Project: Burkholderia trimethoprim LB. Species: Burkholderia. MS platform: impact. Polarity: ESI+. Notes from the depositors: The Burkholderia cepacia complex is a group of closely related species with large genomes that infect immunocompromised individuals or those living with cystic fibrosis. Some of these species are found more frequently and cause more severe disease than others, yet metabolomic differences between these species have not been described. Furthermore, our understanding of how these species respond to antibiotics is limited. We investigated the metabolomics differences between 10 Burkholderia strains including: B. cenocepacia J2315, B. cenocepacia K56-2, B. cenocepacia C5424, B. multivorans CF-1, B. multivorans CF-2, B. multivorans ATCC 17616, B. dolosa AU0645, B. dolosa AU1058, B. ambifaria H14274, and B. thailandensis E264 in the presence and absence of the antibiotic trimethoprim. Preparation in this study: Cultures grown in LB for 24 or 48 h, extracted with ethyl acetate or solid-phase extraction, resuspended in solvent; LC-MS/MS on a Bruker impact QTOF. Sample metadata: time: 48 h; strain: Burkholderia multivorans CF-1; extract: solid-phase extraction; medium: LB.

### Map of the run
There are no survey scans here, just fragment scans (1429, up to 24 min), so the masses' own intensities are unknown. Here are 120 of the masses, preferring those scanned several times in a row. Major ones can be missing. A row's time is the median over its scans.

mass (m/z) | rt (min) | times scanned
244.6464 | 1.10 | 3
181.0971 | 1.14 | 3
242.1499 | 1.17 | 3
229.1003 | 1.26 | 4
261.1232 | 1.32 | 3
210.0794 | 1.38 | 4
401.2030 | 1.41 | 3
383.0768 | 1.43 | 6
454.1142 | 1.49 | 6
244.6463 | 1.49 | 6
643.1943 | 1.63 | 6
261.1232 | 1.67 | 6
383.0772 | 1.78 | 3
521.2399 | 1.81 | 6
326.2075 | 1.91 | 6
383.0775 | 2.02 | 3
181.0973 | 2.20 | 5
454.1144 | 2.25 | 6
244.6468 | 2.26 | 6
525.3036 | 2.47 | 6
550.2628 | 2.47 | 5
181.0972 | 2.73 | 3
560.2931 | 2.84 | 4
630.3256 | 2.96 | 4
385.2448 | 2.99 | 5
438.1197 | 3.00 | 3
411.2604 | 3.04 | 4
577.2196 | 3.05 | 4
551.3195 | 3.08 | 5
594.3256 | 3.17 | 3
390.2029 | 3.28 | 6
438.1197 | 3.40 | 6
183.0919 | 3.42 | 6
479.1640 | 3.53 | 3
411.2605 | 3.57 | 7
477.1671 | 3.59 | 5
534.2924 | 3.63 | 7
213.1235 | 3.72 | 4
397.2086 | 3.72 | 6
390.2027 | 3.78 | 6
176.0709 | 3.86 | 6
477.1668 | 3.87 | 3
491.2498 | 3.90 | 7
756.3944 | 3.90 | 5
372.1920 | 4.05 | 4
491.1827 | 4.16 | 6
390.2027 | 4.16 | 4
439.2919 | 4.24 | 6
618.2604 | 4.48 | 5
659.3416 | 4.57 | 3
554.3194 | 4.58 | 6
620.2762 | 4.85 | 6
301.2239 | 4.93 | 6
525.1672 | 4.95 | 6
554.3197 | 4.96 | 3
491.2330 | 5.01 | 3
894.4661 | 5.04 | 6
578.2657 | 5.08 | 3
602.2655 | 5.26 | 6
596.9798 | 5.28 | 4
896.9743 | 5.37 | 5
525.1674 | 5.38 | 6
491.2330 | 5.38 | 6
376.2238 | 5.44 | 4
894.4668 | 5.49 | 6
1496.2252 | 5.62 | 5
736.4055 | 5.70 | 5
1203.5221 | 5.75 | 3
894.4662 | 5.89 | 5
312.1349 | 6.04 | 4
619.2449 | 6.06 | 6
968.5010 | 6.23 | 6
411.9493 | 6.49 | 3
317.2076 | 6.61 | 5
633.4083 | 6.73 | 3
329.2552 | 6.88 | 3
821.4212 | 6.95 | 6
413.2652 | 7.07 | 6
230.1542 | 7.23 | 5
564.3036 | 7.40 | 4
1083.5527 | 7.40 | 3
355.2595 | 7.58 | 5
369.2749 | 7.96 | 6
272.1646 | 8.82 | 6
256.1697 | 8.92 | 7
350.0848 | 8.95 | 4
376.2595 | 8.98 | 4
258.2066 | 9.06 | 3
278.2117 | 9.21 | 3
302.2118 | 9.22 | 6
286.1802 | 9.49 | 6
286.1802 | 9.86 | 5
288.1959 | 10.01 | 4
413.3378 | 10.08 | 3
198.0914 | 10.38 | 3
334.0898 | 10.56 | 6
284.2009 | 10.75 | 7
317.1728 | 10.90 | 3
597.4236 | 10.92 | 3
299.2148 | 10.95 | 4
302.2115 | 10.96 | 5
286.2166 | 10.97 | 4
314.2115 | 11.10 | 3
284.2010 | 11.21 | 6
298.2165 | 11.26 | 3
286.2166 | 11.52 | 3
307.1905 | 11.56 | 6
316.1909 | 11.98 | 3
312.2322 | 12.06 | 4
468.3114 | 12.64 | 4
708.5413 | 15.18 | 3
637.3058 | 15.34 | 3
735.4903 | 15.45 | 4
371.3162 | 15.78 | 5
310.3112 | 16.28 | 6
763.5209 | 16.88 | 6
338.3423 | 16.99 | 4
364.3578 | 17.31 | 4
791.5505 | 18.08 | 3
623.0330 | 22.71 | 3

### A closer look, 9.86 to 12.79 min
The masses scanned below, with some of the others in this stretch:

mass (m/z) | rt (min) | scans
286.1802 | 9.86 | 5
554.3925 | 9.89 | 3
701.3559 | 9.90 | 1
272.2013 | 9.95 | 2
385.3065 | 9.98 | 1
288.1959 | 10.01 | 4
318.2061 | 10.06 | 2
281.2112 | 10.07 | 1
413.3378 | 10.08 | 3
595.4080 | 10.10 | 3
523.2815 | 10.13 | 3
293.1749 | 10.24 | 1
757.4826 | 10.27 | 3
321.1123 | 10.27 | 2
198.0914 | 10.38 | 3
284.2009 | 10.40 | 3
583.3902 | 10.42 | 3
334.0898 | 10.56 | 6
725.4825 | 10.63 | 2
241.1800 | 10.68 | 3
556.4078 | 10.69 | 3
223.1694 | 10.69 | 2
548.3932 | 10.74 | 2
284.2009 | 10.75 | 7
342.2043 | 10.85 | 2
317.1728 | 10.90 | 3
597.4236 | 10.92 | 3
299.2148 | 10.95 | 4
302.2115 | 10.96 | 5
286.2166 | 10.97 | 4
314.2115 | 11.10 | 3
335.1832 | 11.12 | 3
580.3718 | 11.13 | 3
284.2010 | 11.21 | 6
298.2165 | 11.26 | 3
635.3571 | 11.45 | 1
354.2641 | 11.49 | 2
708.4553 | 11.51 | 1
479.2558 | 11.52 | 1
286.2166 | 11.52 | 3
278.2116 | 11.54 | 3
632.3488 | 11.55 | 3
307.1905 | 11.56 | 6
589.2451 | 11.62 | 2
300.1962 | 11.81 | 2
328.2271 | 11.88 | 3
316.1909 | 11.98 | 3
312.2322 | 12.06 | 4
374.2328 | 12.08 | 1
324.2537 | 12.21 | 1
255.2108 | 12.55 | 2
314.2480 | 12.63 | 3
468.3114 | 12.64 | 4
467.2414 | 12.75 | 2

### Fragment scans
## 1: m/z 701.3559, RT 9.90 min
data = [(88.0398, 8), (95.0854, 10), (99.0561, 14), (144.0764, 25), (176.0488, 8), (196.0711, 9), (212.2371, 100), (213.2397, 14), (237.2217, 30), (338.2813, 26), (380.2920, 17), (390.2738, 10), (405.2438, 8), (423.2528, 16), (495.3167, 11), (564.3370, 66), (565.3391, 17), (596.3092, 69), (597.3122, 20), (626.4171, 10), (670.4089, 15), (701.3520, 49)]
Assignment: Low-mass fragments fit 144.0764 C5H10N3O2+, 95.0854 C7H11+, 88.0398 C3H6NO2+. Candidate ion formulas, none certain: C40H53N4O3S2+, score 0.26.

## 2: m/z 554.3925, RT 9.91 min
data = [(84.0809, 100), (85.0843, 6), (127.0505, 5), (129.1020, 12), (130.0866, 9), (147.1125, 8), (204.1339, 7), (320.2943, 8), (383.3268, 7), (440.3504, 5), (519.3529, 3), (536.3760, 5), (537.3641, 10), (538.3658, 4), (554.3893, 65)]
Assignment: Ion C28H52N5O6+, likely [M+H]+ of C28H51N5O6; structure open. Likely class: Carboxylic acids and derivatives.
Peak assignments:
554.3893 C28H52N5O6+ precursor
537.3641 C28H49N4O6+
383.3268 C22H43N2O3+
320.2943 C21H38NO+
204.1339 C8H18N3O3+
147.1125 C6H15N2O2+
130.0866 C6H12NO2+
129.1020 C6H13N2O+
127.0505 C5H7N2O2+
84.0809 C5H10N+

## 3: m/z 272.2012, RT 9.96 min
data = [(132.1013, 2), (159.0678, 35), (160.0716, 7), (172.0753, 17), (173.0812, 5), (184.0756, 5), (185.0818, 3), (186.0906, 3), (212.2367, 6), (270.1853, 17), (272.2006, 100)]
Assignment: [M+H]+ of C18H25NO; probably 2-Nonylquinolin-4(1h)-One, CCCCCCCCCc1cc(=O)c2ccccc2[nH]1 or a near isomer. Likely class: Quinolines and derivatives.
Peak assignments:
272.2006 C18H26NO+ precursor
186.0906 C12H12NO+
172.0753 C11H10NO+
159.0678 C10H9NO+•
Candidates for C18H25NO [M+H]+, with the chance of each:
2-Nonylquinolin-4(1h)-One, CCCCCCCCCc1cc(=O)c2ccccc2[nH]1, p=0.40
3-methyl-2-octyl-1H-quinolin-4-one, CCCCCCCCc1[nH]c2ccccc2c(=O)c1C, p=0.04
none of these, p=0.56

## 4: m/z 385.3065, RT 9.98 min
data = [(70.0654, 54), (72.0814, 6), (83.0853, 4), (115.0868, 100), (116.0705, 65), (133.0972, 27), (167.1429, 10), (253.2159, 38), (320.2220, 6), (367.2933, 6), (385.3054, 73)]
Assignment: Ion C21H41N2O4+, likely [M+H]+ of C21H40N2O4; structure open. Likely class: Carboxylic acids and derivatives.
Peak assignments:
385.3054 C21H41N2O4+ precursor
253.2159 C16H29O2+
167.1429 C11H19O+
133.0972 C5H13N2O2+
116.0705 C5H10NO2+
115.0868 C5H11N2O+
83.0853 C6H11+
72.0814 C4H10N+
70.0654 C4H8N+

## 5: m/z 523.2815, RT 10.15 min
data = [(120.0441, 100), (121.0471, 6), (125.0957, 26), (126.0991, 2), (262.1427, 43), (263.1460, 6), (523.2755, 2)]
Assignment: Tentative composition C30H39N2O6+. Likely class: Benzene and substituted derivatives.
Peak assignments:
523.2755 C30H39N2O6+ precursor
125.0957 C8H13O+
120.0441 C7H6NO+

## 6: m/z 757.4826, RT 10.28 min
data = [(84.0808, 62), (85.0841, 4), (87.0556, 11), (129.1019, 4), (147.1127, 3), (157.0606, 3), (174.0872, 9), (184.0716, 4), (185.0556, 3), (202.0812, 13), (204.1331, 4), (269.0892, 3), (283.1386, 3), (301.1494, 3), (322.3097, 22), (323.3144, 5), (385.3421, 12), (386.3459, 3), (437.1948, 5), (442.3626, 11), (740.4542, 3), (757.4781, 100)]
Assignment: Ion C35H65N8O10+, likely [M+H]+ of C35H64N8O10; structure open.
Peak assignments:
757.4781 C35H65N8O10+ precursor
740.4542 C35H62N7O10+
385.3421 C22H45N2O3+
322.3097 C21H40NO+
283.1386 C11H23O8+
269.0892 C11H9N8O+
185.0556 C7H9N2O4+
184.0716 C7H10N3O3+
174.0872 C6H12N3O3+
157.0606 C6H9N2O3+
147.1127 C6H15N2O2+
129.1019 C6H13N2O+
87.0556 C3H7N2O+
84.0808 C5H10N+

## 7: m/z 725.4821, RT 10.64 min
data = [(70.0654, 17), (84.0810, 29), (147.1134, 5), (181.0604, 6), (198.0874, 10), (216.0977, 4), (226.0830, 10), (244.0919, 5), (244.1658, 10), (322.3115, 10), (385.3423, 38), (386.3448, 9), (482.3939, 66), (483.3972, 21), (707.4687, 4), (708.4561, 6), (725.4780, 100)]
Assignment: Tentative composition C36H65N6O9+.
Peak assignments:
725.4780 C36H65N6O9+ precursor
708.4561 C36H62N5O9+
707.4687 C36H63N6O8+
385.3423 C22H45N2O3+
322.3115 C21H40NO+
244.1658 C11H22N3O3+
244.0919 C9H14N3O5+
226.0830 C9H12N3O4+
216.0977 C8H14N3O4+
198.0874 C8H12N3O3+
181.0604 C8H9N2O3+
147.1134 C6H15N2O2+
84.0810 C5H10N+
70.0654 C4H8N+

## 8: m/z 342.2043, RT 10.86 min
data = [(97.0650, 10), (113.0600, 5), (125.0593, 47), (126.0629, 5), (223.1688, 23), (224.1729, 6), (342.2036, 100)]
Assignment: Ion C19H29NNaO3+, likely [M+Na]+ of C19H29NO3; structure open.
Peak assignments:
342.2036 C19H29NNaO3+ precursor
223.1688 C14H23O2+
125.0593 C7H9O2+
113.0600 C6H9O2+
97.0650 C6H9O+

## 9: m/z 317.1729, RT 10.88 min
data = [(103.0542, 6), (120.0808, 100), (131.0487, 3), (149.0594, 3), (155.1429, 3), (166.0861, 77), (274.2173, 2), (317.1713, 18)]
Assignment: Low-mass fragments fit 120.0808 C8H10N+, 103.0542 C8H7+. Commonly read as 120.0808 (phenylalanine immonium), though other structures fit.

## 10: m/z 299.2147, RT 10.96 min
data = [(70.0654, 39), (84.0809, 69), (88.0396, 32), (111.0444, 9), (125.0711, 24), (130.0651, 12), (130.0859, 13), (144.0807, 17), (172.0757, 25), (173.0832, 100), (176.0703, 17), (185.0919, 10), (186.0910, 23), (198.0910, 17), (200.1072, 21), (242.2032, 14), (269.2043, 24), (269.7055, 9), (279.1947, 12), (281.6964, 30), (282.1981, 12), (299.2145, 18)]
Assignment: Precursor loses CH2O to 269.2043. Low-mass fragments fit 125.0711 C6H9N2O+, 88.0396 C3H6NO2+, 84.0809 C5H10N+, 70.0654 C4H8N+. Commonly read as 84.0809 (lysine or pipecolate immonium), 70.0654 (proline immonium), though other structures fit.

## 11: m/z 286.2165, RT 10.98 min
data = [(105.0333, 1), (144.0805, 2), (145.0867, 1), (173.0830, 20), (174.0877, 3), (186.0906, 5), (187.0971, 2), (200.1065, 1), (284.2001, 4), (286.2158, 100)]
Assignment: [M+H]+ of C19H27NO, probably HMNQ, CCCCCCCCCc1[nH]c2ccccc2c(=O)c1C. Likely class: Quinolines and derivatives.
Peak assignments:
286.2158 C19H28NO+ precursor
186.0906 C12H12NO+ from *CCc1[nH]c2ccccc2c(=O)c1C
173.0830 C11H11NO+•
144.0805 C10H10N+
Candidates for C19H27NO [M+H]+, with the chance of each:
HMNQ, CCCCCCCCCc1[nH]c2ccccc2c(=O)c1C, p=0.81
none of these, p=0.19

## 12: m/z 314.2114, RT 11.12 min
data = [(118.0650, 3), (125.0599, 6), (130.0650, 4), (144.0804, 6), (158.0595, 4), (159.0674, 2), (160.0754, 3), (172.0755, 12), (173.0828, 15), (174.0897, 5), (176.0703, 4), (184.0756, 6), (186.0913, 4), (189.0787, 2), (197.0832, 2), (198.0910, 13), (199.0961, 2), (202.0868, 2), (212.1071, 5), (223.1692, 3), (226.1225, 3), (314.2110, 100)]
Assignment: Low-mass fragments fit 144.0804 C10H10N+, 130.0650 C9H8N+, 125.0599 C7H9O2+, 118.0650 C8H8N+. Commonly read as 130.0650 (indole methylene), though other structures fit.

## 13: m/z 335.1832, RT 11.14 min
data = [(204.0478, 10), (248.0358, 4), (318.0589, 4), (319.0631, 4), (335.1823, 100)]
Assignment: Tentative composition C17H28NaO5+. This ion alone may not settle the call.

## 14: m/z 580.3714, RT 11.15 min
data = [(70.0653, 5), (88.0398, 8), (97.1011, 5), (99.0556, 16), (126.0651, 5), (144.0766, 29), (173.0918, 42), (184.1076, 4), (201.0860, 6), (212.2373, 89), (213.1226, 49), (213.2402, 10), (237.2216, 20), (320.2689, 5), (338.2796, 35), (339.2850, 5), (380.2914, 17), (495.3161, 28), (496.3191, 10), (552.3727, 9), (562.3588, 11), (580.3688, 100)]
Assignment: Low-mass fragments fit 173.0918 C7H13N2O3+, 144.0766 C5H10N3O2+, 99.0556 C4H7N2O+, 97.1011 C7H13+, 88.0398 C3H6NO2+, 70.0653 C4H8N+. Candidate ion formulas, none certain: C29H50N5O7+, score 0.48.

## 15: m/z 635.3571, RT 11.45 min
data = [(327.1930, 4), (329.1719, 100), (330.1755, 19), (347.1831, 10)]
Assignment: Tentative composition C36H52NaO8+.
Peak assignments:
347.1831 C18H28NaO5+
329.1719 C18H26NaO4+
327.1930 C19H28NaO3+

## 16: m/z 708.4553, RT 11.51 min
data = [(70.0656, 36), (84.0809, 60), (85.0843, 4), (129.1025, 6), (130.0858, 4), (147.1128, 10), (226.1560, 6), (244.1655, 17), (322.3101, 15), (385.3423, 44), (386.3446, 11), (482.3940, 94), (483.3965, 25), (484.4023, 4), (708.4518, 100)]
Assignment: Low-mass fragments fit 147.1128 C6H15N2O2+, 129.1025 C6H13N2O+, 84.0809 C5H10N+, 70.0656 C4H8N+. Commonly read as 84.0809 (lysine or pipecolate immonium), 70.0656 (proline immonium), though other structures fit.

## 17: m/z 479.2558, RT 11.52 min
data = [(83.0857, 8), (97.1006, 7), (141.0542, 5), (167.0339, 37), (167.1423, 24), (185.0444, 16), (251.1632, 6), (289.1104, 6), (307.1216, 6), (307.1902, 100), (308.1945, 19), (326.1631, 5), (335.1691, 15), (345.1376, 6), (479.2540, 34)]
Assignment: Low-mass fragments fit 97.1006 C7H13+, 83.0857 C6H11+.

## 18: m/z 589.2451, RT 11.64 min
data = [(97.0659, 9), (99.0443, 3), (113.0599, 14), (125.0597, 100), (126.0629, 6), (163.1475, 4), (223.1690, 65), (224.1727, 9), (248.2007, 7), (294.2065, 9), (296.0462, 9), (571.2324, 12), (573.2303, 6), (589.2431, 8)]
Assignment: Candidate ion formulas, none certain: C22H41N2O16+, score 0.69; C35H33N4O5+, score 0.09. The first would be C22H40N2O16 as [M+H]+. Assuming C22H41N2O16+: assigned ions: 571.2324 C22H39N2O15+, 294.2065 C17H28NO3+, 248.2007 C16H26NO+, 223.1690 C14H23O2+, 163.1475 C12H19+, 125.0597 C7H9O2+, 113.0599 C6H9O2+.

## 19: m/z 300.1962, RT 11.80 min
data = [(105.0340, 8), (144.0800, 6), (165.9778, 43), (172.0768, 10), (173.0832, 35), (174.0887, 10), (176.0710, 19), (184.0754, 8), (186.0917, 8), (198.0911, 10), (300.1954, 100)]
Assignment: Ion C19H26NO2+, likely [M+H]+ of C19H25NO2; structure open. Likely class: Quinolines and derivatives.
Peak assignments:
300.1954 C19H26NO2+ precursor
198.0911 C13H12NO+
186.0917 C12H12NO+
184.0754 C12H10NO+
176.0710 C10H10NO2+
173.0832 C11H11NO+•
144.0800 C10H10N+
105.0340 C7H5O+

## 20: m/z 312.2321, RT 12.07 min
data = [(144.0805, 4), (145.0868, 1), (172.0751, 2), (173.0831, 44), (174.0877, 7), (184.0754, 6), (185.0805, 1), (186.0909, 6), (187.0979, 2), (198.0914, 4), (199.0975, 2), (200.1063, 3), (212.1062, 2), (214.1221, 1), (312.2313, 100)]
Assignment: Tentatively CCCCCCCCC=CCc1[nH]c2ccccc2c(=O)c1C or a related isomer (C21H29NO, [M+H]+). Likely class: Quinolines and derivatives.
Peak assignments:
312.2313 C21H30NO+ precursor
200.1063 C13H14NO+
198.0914 C13H12NO+
186.0909 C12H12NO+
184.0754 C12H10NO+
173.0831 C11H11NO+•
172.0751 C11H10NO+
144.0805 C10H10N+

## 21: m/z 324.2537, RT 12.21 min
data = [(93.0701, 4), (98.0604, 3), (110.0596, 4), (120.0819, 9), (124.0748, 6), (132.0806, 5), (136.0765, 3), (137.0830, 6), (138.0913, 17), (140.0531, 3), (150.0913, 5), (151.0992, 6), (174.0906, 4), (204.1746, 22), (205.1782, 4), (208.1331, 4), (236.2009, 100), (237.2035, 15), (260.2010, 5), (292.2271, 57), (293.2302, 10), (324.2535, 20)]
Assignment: Tentative composition C19H34NO3+.
Peak assignments:
324.2535 C19H34NO3+ precursor
292.2271 C18H30NO2+
260.2010 C17H26NO+
236.2009 C15H26NO+
204.1746 C14H22N+
150.0913 C9H12NO+
138.0913 C8H12NO+
132.0806 C9H10N+
124.0748 C7H10NO+

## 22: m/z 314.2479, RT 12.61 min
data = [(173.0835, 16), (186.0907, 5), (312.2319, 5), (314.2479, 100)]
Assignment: Tentatively 3-methyl-2-undecyl-1H-quinolin-4-one, CCCCCCCCCCCc1[nH]c2ccccc2c(=O)c1C or a related isomer (C21H31NO, [M+H]+). Likely class: Quinolines and derivatives.
Peak assignments:
314.2479 C21H32NO+ precursor
186.0907 C12H12NO+
173.0835 C11H11NO+•

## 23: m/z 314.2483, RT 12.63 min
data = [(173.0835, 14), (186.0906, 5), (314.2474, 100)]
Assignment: Tentatively 3-methyl-2-undecyl-1H-quinolin-4-one, CCCCCCCCCCCc1[nH]c2ccccc2c(=O)c1C or a related isomer (C21H31NO, [M+H]+). Likely class: Quinolines and derivatives.
Peak assignments:
314.2474 C21H32NO+ precursor
186.0906 C12H12NO+
173.0835 C11H11NO+•

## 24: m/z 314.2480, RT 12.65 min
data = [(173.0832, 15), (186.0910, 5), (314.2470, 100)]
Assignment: Tentatively 3-methyl-2-undecyl-1H-quinolin-4-one, CCCCCCCCCCCc1[nH]c2ccccc2c(=O)c1C or a related isomer (C21H31NO, [M+H]+). Likely class: Quinolines and derivatives.
Peak assignments:
314.2470 C21H32NO+ precursor
186.0910 C12H12NO+
173.0832 C11H11NO+•

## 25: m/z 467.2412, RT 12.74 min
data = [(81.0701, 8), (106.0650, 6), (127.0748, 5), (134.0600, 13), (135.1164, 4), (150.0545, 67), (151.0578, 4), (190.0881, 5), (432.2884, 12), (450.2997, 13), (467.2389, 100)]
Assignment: Tentative composition C26H36NaO6+. This ion alone may not settle the call. Much of the strong signal is not assigned to this ion.

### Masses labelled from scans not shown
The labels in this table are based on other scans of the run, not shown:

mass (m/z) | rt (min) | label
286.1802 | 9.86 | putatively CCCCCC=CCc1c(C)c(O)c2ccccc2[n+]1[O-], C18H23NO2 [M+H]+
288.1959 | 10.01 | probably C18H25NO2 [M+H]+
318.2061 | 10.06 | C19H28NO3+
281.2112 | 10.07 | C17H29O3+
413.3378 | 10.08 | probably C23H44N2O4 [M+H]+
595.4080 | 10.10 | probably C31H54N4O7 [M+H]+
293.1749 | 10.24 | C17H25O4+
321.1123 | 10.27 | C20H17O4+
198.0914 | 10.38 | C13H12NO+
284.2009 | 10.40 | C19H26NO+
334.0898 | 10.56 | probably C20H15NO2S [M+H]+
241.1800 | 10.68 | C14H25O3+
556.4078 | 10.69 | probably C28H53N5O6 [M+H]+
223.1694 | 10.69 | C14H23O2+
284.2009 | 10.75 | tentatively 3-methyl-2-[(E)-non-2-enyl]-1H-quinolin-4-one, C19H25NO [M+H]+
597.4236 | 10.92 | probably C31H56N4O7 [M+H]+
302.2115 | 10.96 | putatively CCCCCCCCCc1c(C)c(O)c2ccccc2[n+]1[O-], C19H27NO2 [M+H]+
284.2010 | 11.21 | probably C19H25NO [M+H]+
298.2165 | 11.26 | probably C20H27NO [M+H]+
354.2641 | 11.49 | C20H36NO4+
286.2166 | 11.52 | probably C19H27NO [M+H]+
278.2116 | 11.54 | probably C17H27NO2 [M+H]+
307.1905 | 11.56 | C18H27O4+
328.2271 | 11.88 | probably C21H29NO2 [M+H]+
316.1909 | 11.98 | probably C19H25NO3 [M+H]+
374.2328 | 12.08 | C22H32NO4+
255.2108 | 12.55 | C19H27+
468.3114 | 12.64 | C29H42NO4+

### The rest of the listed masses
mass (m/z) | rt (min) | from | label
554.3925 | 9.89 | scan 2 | probably C28H51N5O6 [M+H]+
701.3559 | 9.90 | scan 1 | unknown
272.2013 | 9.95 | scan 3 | likely 2-Nonylquinolin-4(1h)-One or an isomer, C18H25NO [M+H]+
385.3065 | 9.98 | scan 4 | probably C21H40N2O4 [M+H]+
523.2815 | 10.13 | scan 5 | tentatively C30H39N2O6+
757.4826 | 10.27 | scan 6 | probably C35H64N8O10 [M+H]+
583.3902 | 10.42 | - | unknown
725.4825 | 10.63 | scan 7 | tentatively C36H65N6O9+
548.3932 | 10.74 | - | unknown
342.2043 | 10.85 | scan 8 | probably C19H29NO3 [M+Na]+
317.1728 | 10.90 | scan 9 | unknown
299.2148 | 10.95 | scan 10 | unknown
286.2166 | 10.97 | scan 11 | likely HMNQ, C19H27NO [M+H]+
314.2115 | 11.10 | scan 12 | unknown
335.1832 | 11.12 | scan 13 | tentatively C17H28NaO5+
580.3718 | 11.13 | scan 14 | unknown
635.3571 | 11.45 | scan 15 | tentatively C36H52NaO8+
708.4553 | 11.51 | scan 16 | unknown
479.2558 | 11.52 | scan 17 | unknown
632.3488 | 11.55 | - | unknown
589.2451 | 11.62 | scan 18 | unknown
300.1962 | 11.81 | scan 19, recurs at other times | probably C19H25NO2 [M+H]+ (perhaps background, or a peak's tail)
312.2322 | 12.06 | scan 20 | tentatively CCCCCCCCC=CCc1[nH]c2ccccc2c(=O)c1C or an isomer, C21H29NO [M+H]+
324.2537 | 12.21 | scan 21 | tentatively C19H34NO3+
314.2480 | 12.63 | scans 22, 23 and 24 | tentatively 3-methyl-2-undecyl-1H-quinolin-4-one or an isomer, C21H31NO [M+H]+
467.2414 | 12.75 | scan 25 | tentatively C26H36NaO6+ (the spectrum may be mixed)